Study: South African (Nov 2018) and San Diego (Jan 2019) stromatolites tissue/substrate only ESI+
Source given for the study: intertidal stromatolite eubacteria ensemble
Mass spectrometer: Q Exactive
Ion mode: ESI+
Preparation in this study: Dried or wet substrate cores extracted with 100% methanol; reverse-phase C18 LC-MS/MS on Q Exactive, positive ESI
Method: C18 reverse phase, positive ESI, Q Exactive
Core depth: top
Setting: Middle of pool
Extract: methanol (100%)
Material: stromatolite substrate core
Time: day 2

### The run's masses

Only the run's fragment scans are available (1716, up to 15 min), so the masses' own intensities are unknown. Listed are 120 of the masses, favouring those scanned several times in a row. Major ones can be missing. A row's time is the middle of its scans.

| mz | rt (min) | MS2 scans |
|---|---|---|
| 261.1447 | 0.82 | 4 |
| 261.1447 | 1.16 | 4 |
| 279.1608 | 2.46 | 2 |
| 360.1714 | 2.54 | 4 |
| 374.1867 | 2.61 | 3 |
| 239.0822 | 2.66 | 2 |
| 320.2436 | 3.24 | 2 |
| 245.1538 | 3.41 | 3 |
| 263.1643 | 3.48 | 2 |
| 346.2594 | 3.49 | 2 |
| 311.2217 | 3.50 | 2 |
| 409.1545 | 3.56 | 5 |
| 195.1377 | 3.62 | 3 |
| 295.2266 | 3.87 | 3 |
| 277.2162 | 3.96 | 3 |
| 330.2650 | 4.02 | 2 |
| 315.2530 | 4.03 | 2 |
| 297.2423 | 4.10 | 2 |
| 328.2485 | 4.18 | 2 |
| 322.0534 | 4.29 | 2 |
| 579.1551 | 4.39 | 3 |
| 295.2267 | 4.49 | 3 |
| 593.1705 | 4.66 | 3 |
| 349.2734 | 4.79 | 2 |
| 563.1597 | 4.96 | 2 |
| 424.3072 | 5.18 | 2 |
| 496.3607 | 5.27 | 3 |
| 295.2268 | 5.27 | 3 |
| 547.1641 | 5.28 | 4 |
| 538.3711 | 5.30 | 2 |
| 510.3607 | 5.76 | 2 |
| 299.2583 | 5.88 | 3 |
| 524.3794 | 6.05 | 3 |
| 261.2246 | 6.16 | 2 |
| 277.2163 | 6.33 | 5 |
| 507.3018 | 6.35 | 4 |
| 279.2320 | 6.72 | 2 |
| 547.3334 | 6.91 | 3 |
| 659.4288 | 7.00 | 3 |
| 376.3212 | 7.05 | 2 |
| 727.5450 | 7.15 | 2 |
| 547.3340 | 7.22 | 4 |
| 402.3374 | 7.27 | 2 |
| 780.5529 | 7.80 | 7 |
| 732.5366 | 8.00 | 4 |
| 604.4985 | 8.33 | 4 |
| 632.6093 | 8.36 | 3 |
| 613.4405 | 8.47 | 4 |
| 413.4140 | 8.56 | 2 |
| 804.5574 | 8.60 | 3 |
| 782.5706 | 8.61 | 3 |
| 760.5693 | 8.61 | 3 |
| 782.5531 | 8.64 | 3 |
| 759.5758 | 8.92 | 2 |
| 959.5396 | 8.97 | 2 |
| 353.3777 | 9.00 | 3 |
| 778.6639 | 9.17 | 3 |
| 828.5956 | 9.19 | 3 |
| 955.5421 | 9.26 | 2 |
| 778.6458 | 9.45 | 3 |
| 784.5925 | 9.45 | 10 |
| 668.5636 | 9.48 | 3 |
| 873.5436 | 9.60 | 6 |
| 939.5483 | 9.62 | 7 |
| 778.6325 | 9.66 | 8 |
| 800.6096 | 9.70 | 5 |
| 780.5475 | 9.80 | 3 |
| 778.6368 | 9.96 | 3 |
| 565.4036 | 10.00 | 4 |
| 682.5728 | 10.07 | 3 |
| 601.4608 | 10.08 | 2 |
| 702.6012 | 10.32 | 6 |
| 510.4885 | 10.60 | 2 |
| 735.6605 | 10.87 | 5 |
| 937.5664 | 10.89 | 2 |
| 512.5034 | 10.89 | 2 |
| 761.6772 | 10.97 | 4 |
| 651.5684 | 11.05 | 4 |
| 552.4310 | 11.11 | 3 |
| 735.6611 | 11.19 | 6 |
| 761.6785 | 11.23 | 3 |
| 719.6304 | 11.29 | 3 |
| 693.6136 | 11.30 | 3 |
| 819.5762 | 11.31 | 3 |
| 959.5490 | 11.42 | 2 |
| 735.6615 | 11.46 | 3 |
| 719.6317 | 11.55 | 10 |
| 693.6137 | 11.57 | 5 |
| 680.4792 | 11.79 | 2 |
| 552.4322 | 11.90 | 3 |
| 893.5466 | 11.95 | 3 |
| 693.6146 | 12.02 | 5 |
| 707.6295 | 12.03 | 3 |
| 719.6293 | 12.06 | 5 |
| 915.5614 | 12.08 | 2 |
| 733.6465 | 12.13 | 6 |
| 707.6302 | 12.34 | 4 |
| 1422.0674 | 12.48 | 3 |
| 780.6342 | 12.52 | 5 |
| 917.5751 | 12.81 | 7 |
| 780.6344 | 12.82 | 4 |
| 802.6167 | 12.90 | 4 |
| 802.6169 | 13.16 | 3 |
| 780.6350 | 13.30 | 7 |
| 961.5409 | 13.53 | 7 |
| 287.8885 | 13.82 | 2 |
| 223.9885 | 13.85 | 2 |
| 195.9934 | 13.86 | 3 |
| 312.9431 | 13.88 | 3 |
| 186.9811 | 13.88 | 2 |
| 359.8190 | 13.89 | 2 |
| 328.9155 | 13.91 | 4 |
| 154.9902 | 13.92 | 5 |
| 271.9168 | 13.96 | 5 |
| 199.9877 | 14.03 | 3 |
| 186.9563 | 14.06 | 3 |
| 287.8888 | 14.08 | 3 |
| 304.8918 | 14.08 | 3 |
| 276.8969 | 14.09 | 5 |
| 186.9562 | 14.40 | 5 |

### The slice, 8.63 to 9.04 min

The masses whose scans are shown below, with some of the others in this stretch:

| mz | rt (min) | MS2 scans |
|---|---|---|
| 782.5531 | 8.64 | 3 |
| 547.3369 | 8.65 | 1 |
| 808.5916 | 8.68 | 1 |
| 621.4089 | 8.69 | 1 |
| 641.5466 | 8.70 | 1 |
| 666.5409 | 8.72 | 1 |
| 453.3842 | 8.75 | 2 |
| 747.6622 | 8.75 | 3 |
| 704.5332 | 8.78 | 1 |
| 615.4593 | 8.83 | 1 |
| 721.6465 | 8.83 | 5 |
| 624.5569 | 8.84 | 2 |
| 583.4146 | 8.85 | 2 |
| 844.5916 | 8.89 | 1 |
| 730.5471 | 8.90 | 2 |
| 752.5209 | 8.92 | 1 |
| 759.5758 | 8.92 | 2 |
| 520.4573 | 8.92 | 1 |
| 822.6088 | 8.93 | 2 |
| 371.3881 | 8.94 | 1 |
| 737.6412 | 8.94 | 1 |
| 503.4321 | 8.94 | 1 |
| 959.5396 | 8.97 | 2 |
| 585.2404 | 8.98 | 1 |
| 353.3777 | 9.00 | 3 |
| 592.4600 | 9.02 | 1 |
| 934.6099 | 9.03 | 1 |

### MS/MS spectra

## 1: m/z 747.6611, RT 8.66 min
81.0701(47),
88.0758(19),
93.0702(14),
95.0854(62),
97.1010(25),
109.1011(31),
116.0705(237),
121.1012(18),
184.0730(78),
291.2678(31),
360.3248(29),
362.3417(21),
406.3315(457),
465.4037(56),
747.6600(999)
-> Small ions: 116.0705 C5H10NO2+, 109.1011 C8H13+, 97.1010 C7H13+, 95.0854 C7H11+, 81.0701 C6H9+. Candidate ion formulas, none certain: C46H87N2O5+ 0.40. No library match.

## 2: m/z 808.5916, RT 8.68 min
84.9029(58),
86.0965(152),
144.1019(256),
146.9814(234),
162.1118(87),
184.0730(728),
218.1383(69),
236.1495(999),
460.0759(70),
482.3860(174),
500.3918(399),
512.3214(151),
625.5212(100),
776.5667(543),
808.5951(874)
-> Mass differences fit CH4O to 776.5667. Small ions: 144.1019 C7H14NO2+, 86.0965 C5H12N+. Formula: undetermined. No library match.

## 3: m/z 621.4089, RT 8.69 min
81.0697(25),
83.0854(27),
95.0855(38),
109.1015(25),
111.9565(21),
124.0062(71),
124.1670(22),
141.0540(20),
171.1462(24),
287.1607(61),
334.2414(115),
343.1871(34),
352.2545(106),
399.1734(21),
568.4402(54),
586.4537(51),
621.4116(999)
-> Small ions: 109.1015 C8H13+, 95.0855 C7H11+, 83.0854 C6H11+, 81.0697 C6H9+. Formula: undetermined. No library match.

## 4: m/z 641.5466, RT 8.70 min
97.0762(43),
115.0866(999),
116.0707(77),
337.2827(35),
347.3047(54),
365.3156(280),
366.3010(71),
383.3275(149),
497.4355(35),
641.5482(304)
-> Ion C37H73N2O6+, likely [M+H]+ of C37H72N2O6; structure open. Confidence 0.90. Class: Carboxylic acids and derivatives.
Candidates for C37H72N2O6 [M+H]+, with the chance of each: CC(C)CCCCCCCCCCCC(CC(=O)NC(CCCN)C(=O)O)OC(=O)CC(O)CCCCCCCCCC(C)C (in silico): 0.12; CC(C)CCCCCCCCCCCC(O)CC(=O)NC(CCCN)C(=O)OC(CCCCCCCCCC(C)C)CC(=O)O (in silico): 0.04; not listed: 0.84
Annotated peaks: 641.5482: C37H73N2O6+ precursor; 383.3275: C22H43N2O3+; 366.3010: C22H40NO3+; 365.3156: C22H41N2O2+; 347.3047: C22H39N2O+; 116.0707: C5H10NO2+; 115.0866: C5H11N2O+; 97.0762: C5H9N2+

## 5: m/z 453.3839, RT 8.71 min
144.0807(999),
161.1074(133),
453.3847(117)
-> C30H48N2O, seen as [M+H]+: FA 20:1 amide of tryptamine. The chain is known only by its carbons and double bonds. (N-acyl amide).
Annotated peaks: 453.3847: C30H49N2O+ precursor; 161.1074: C10H13N2+; 144.0807: C10H10N+

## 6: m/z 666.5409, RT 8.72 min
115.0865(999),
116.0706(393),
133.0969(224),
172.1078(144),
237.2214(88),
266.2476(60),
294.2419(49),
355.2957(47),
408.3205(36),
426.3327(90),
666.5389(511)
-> Ion formula probably C38H72N3O6+. Confidence 0.61.
Annotated peaks: 666.5389: C38H72N3O6+ precursor; 426.3327: C23H44N3O4+; 355.2957: C20H39N2O3+; 294.2419: C18H32NO2+; 266.2476: C17H32NO+; 237.2214: C16H29O+; 172.1078: C7H14N3O2+; 133.0969: C5H13N2O2+; 116.0706: C5H10NO2+; 115.0865: C5H11N2O+

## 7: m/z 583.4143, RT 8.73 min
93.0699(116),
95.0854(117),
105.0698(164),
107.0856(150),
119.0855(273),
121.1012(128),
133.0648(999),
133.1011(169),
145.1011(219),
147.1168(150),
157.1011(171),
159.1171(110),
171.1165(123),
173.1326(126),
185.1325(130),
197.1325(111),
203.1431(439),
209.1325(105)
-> Ion formula C40H55O3+; adduct and structure open. Confidence 1.00. Class: Prenol lipids.
Annotated peaks: 209.1325: C16H17+; 203.1431: C14H19O+; 197.1325: C15H17+; 185.1325: C14H17+; 173.1326: C13H17+; 171.1165: C13H15+; 159.1171: C12H15+; 157.1011: C12H13+; 147.1168: C11H15+; 145.1011: C11H13+; 133.1011: C10H13+; 133.0648: C9H9O+; 121.1012: C9H13+; 119.0855: C9H11+; 107.0856: C8H11+; 105.0698: C8H9+; 95.0854: C7H11+; 93.0699: C7H9+

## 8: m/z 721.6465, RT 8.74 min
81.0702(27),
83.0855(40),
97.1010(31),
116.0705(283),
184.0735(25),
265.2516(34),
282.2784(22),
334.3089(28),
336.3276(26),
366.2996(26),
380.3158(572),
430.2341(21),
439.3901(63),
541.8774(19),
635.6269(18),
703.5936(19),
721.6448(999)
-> Small ions: 116.0705 C5H10NO2+, 97.1010 C7H13+, 83.0855 C6H11+. Candidate ion formulas, none certain: C44H85N2O5+ 0.26. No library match.

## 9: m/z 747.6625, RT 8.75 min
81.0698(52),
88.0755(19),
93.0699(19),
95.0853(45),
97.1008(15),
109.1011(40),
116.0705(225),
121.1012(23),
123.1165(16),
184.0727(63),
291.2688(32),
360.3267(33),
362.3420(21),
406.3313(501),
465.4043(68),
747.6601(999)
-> Small ions: 116.0705 C5H10NO2+, 109.1011 C8H13+, 95.0853 C7H11+, 81.0698 C6H9+. Candidate ion formulas, none certain: C46H87N2O5+ 0.20. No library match.

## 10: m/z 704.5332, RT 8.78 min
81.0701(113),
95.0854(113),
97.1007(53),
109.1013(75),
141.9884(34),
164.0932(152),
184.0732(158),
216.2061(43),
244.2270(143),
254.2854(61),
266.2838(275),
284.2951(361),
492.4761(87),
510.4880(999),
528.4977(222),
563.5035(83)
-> [M+H]+ of C38H73NO10; a weak lead is Alpha-Galactouronosylceramide II, CCCCCCCCCCCCCCCC(O)C(COC1OC(C(=O)O)C(O)C(O)C1O)NC(=O)C(O)CCCCCCCCCCCC or something close to it. Confidence 0.67. Class: Sphingolipids.
Annotated peaks: 563.5035: C36H67O4+; 528.4977: C32H66NO4+; 510.4880: C32H64NO3+; 492.4761: C32H62NO2+; 284.2951: C18H38NO+; 266.2838: C18H36N+; 244.2270: C14H30NO2+; 109.1013: C8H13+; 97.1007: C7H13+; 95.0854: C7H11+; 81.0701: C6H9+

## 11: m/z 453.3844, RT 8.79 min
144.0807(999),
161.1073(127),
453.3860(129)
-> Probably FA 20:1 amide of tryptamine, C30H48N2O, as [M+H]+. Confidence 0.82.
Annotated peaks: 453.3860: C30H49N2O+ precursor; 161.1073: C10H13N2+; 144.0807: C10H10N+

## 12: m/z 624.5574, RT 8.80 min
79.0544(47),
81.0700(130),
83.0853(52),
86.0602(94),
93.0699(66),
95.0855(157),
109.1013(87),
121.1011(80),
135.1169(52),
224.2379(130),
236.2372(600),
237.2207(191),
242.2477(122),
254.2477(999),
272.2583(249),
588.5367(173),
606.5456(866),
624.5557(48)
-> Probably Cer 38:2;O4, C38H73NO5, as [M+H]+. Confidence 0.84.
Annotated peaks: 624.5557: C38H74NO5+ precursor; 606.5456: C38H72NO4+ loss of H2O; 588.5367: C38H70NO3+ loss of 2 H2O; 272.2583: C16H34NO2+; 254.2477: C16H32NO+; 242.2477: C15H32NO+; 237.2207: C16H29O+; 236.2372: C16H30N+; 224.2379: C15H30N+; 135.1169: C10H15+; 121.1011: C9H13+; 109.1013: C8H13+; 95.0855: C7H11+; 93.0699: C7H9+; 86.0602: C4H8NO+; 83.0853: C6H11+; 81.0700: C6H9+; 79.0544: C6H7+

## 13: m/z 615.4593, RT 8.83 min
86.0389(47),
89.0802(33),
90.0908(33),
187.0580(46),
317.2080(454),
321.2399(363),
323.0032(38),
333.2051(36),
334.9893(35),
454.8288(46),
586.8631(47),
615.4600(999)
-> Ion formula probably C36H64NaO6+. Confidence 0.84.
Annotated peaks: 615.4600: C36H64NaO6+ precursor; 333.2051: C20H29O4+; 321.2399: C18H34NaO3+; 317.2080: C18H30NaO3+; 187.0580: C6H12NaO5+

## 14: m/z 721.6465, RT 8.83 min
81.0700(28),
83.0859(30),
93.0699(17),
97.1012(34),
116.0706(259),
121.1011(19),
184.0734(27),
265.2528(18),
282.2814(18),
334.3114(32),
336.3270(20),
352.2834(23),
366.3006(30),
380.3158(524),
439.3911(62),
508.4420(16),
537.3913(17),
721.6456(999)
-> Small ions: 116.0706 C5H10NO2+, 97.1012 C7H13+, 83.0859 C6H11+, 81.0700 C6H9+. Candidate ion formulas, none certain: C44H85N2O5+ 0.25. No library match.

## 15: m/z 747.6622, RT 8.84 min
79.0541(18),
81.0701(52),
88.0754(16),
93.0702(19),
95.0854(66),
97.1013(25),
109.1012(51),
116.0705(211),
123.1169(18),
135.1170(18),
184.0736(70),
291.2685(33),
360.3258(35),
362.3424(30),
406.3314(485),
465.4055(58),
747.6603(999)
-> Small ions: 116.0705 C5H10NO2+, 109.1012 C8H13+, 97.1013 C7H13+, 95.0854 C7H11+, 81.0701 C6H9+. Candidate ion formulas, none certain: C46H87N2O5+ 0.25. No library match.

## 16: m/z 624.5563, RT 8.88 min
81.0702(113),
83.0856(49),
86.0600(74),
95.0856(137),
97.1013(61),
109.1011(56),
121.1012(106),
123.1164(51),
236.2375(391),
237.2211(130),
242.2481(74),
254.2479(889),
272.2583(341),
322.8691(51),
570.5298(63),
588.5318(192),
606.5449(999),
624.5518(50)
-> Probably Cer 38:2;O4, C38H73NO5, as [M+H]+. Confidence 0.84.
Annotated peaks: 624.5518: C38H74NO5+ precursor; 606.5449: C38H72NO4+ loss of H2O; 272.2583: C16H34NO2+; 254.2479: C16H32NO+; 242.2481: C15H32NO+; 237.2211: C16H29O+; 236.2375: C16H30N+; 123.1164: C9H15+; 121.1012: C9H13+; 109.1011: C8H13+; 97.1013: C7H13+; 95.0856: C7H11+; 86.0600: C4H8NO+; 83.0856: C6H11+; 81.0702: C6H9+

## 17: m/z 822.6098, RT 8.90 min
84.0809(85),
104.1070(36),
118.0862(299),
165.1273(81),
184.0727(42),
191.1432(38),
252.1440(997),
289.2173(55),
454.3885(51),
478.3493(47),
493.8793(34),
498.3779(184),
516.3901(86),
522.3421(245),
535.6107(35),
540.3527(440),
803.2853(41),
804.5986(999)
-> Mass differences fit H2O to 804.5986. Small ions: 165.1273 C11H17O+, 118.0862 C5H12NO2+, 84.0809 C5H10N+. Formula: undetermined. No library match.

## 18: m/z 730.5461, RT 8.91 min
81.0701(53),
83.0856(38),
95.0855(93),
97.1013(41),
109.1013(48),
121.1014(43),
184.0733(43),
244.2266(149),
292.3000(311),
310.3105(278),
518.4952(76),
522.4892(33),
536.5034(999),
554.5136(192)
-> Ion C40H76NO10+, likely [M+H]+ of C40H75NO10; structure open. Confidence 0.98. Class: Sphingolipids.
Candidates for C40H75NO10 [M+H]+, with the chance of each: CCCCCCC=CCCCCCCCCCC(O)C(COC1OC(C(=O)O)C(O)C(O)C1O)NC(=O)C(O)CCCCCCCCCCCC: 0.45; not listed: 0.55
Annotated peaks: 554.5136: C34H68NO4+; 536.5034: C34H66NO3+; 518.4952: C34H64NO2+; 310.3105: C20H40NO+; 292.3000: C20H38N+; 244.2266: C14H30NO2+; 121.1014: C9H13+; 109.1013: C8H13+; 97.1013: C7H13+; 95.0855: C7H11+; 81.0701: C6H9+

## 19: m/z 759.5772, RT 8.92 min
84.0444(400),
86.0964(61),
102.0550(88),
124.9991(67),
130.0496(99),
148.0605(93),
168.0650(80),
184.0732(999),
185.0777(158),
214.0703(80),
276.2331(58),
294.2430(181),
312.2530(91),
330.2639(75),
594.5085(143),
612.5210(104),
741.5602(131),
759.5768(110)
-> Small ions: 148.0605 C5H10NO4+, 130.0496 C5H8NO3+, 102.0550 C4H8NO2+, 86.0964 C5H12N+, 84.0444 C4H6NO+. Commonly read as 84.0444 (glutamate or glutamine fragment), though other structures fit. Formula: undetermined. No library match.

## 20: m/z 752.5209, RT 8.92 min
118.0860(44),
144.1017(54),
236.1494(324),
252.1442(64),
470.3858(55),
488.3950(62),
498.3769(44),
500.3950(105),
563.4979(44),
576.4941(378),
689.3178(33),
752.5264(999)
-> Ion formula probably C42H75NO8P+. This scan alone may not settle the call.

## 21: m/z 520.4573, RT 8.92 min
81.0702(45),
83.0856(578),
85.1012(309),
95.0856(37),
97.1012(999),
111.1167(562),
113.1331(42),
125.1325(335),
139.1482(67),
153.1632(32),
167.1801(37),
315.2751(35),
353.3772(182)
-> Ion C29H62NO6+, likely [M+NH4]+ of C29H58O6; structure open. Confidence 0.94.
Annotated peaks: 353.3772: C24H49O+; 139.1482: C10H19+; 125.1325: C9H17+; 113.1331: C8H17+; 111.1167: C8H15+; 97.1012: C7H13+; 85.1012: C6H13+; 83.0856: C6H11+; 81.0702: C6H9+

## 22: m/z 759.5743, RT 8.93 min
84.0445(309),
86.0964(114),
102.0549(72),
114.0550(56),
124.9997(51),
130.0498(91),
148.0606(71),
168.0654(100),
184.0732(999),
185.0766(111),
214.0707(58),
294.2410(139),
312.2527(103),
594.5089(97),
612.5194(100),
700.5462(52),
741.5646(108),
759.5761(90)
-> Probably PC 34:2, C42H80NO8P, as [M+H]+. What was isolated is the M+1 isotope of that ion. Confidence 0.77.

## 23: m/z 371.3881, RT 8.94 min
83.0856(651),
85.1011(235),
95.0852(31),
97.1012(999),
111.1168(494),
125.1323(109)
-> Ion C24H51O2+, likely [M+H]+ of C24H50O2; structure open. Confidence 0.93. Class: Fatty Acyls.
Candidates for C24H50O2 [M+H]+, with the chance of each: tetracosane-1,14-diol, CCCCCCCCCCC(O)CCCCCCCCCCCCCO: 0.12; tetracosane-1,15-diol, CCCCCCCCCC(O)CCCCCCCCCCCCCCO: 0.09; tetracosane-1,12-diol, CCCCCCCCCCCCC(O)CCCCCCCCCCCO: 0.08; 1,24-Tetracosanediol, OCCCCCCCCCCCCCCCCCCCCCCCCO: 0.05; CCCCCCCCCCCC(O)CCCCCCCCCCCCO (in silico): 0.04; not listed: 0.62
Annotated peaks: 125.1323: C9H17+; 111.1168: C8H15+; 97.1012: C7H13+; 85.1011: C6H13+; 83.0856: C6H11+

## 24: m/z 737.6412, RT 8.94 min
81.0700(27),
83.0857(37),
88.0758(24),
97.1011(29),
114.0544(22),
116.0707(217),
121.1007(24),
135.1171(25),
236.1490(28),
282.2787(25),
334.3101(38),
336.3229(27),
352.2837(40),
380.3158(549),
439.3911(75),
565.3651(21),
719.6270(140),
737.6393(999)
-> Candidate ion formulas, none certain: C44H85N2O6+ 0.55. The first would be C44H84N2O6 as [M+H]+. Under C44H85N2O6+: peaks explained: 719.6270 C44H83N2O5+, 439.3911 C26H51N2O3+, 380.3158 C23H42NO3+, 352.2837 C21H38NO3+, 334.3101 C22H40NO+, 282.2787 C18H36NO+, 236.1490 C10H22NO5+, 135.1171 C10H15+, 121.1007 C9H13+, 116.0707 C5H10NO2+, 97.1011 C7H13+, 88.0758 C4H10NO+, 83.0857 C6H11+, 81.0700 C6H9+. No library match.

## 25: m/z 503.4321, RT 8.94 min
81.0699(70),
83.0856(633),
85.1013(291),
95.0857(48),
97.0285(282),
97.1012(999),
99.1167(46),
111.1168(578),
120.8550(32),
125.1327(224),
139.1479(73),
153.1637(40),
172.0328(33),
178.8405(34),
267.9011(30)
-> Elutes with scan 21, and together they fit one molecule, C29H58O6, as [M+NH4]+ there and [M+H]+ here. The ion is then C29H59O6+.
Annotated peaks: 153.1637: C11H21+; 139.1479: C10H19+; 125.1327: C9H17+; 111.1168: C8H15+; 99.1167: C7H15+; 97.1012: C7H13+; 97.0285: C5H5O2+; 95.0857: C7H11+; 85.1013: C6H13+; 83.0856: C6H11+; 81.0699: C6H9+

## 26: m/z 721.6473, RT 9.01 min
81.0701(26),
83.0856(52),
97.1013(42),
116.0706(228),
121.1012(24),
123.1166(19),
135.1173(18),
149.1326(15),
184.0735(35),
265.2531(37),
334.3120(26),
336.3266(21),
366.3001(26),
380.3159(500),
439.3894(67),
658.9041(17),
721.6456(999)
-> Small ions: 116.0706 C5H10NO2+, 97.1013 C7H13+, 83.0856 C6H11+, 81.0701 C6H9+. Candidate ion formulas, none certain: C44H85N2O5+ 0.09. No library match.

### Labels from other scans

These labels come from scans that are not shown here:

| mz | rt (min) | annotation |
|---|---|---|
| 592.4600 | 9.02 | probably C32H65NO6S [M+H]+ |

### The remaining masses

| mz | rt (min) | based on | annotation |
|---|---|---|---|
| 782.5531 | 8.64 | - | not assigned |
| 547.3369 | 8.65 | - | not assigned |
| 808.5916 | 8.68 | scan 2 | not assigned |
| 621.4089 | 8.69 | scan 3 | not assigned |
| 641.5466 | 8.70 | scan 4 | probably C37H72N2O6 [M+H]+ |
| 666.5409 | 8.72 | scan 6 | tentatively C38H72N3O6+ |
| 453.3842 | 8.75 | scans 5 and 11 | putatively FA 20:1 amide of tryptamine, C30H48N2O [M+H]+ |
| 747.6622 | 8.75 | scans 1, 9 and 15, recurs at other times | not assigned (perhaps background, or a peak's tail) |
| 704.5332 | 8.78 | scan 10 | tentatively Alpha-Galactouronosylceramide II or an isomer, C38H73NO10 [M+H]+ |
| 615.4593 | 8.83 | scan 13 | tentatively C36H64NaO6+ |
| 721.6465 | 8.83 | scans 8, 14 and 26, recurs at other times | not assigned (perhaps background, or a peak's tail) |
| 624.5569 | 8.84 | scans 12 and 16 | likely Cer 38:2;O4, C38H73NO5 [M+H]+ |
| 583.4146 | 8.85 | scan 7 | C40H55O3+ |
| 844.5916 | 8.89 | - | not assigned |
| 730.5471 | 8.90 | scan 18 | probably C40H75NO10 [M+H]+ |
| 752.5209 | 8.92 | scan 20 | tentatively C42H75NO8P+ |
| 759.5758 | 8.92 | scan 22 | perhaps an isotope peak of C42H81NO8P+ |
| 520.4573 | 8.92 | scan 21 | probably C29H58O6 [M+NH4]+ |
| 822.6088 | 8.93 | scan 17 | not assigned |
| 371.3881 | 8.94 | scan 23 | probably C24H50O2 [M+H]+ |
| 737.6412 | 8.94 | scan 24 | not assigned |
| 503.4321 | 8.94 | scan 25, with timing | probably [M+H]+ of the molecule that gives 520.4573 (C29H58O6) |
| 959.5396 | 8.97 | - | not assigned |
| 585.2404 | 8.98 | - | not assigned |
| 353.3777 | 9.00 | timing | probably [M+H-H2O]+ of the molecule that gives 371.3881 (C24H50O2) |
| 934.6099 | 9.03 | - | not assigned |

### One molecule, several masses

- At 8.92 min, 2 masses probably come from one molecule, C29H58O6: 520.4573 [M+NH4]+ and 503.4321 [M+H]+.
- At 8.94 min, 2 masses probably come from one molecule, C24H50O2: 371.3881 [M+H]+ and 353.3777 [M+H-H2O]+.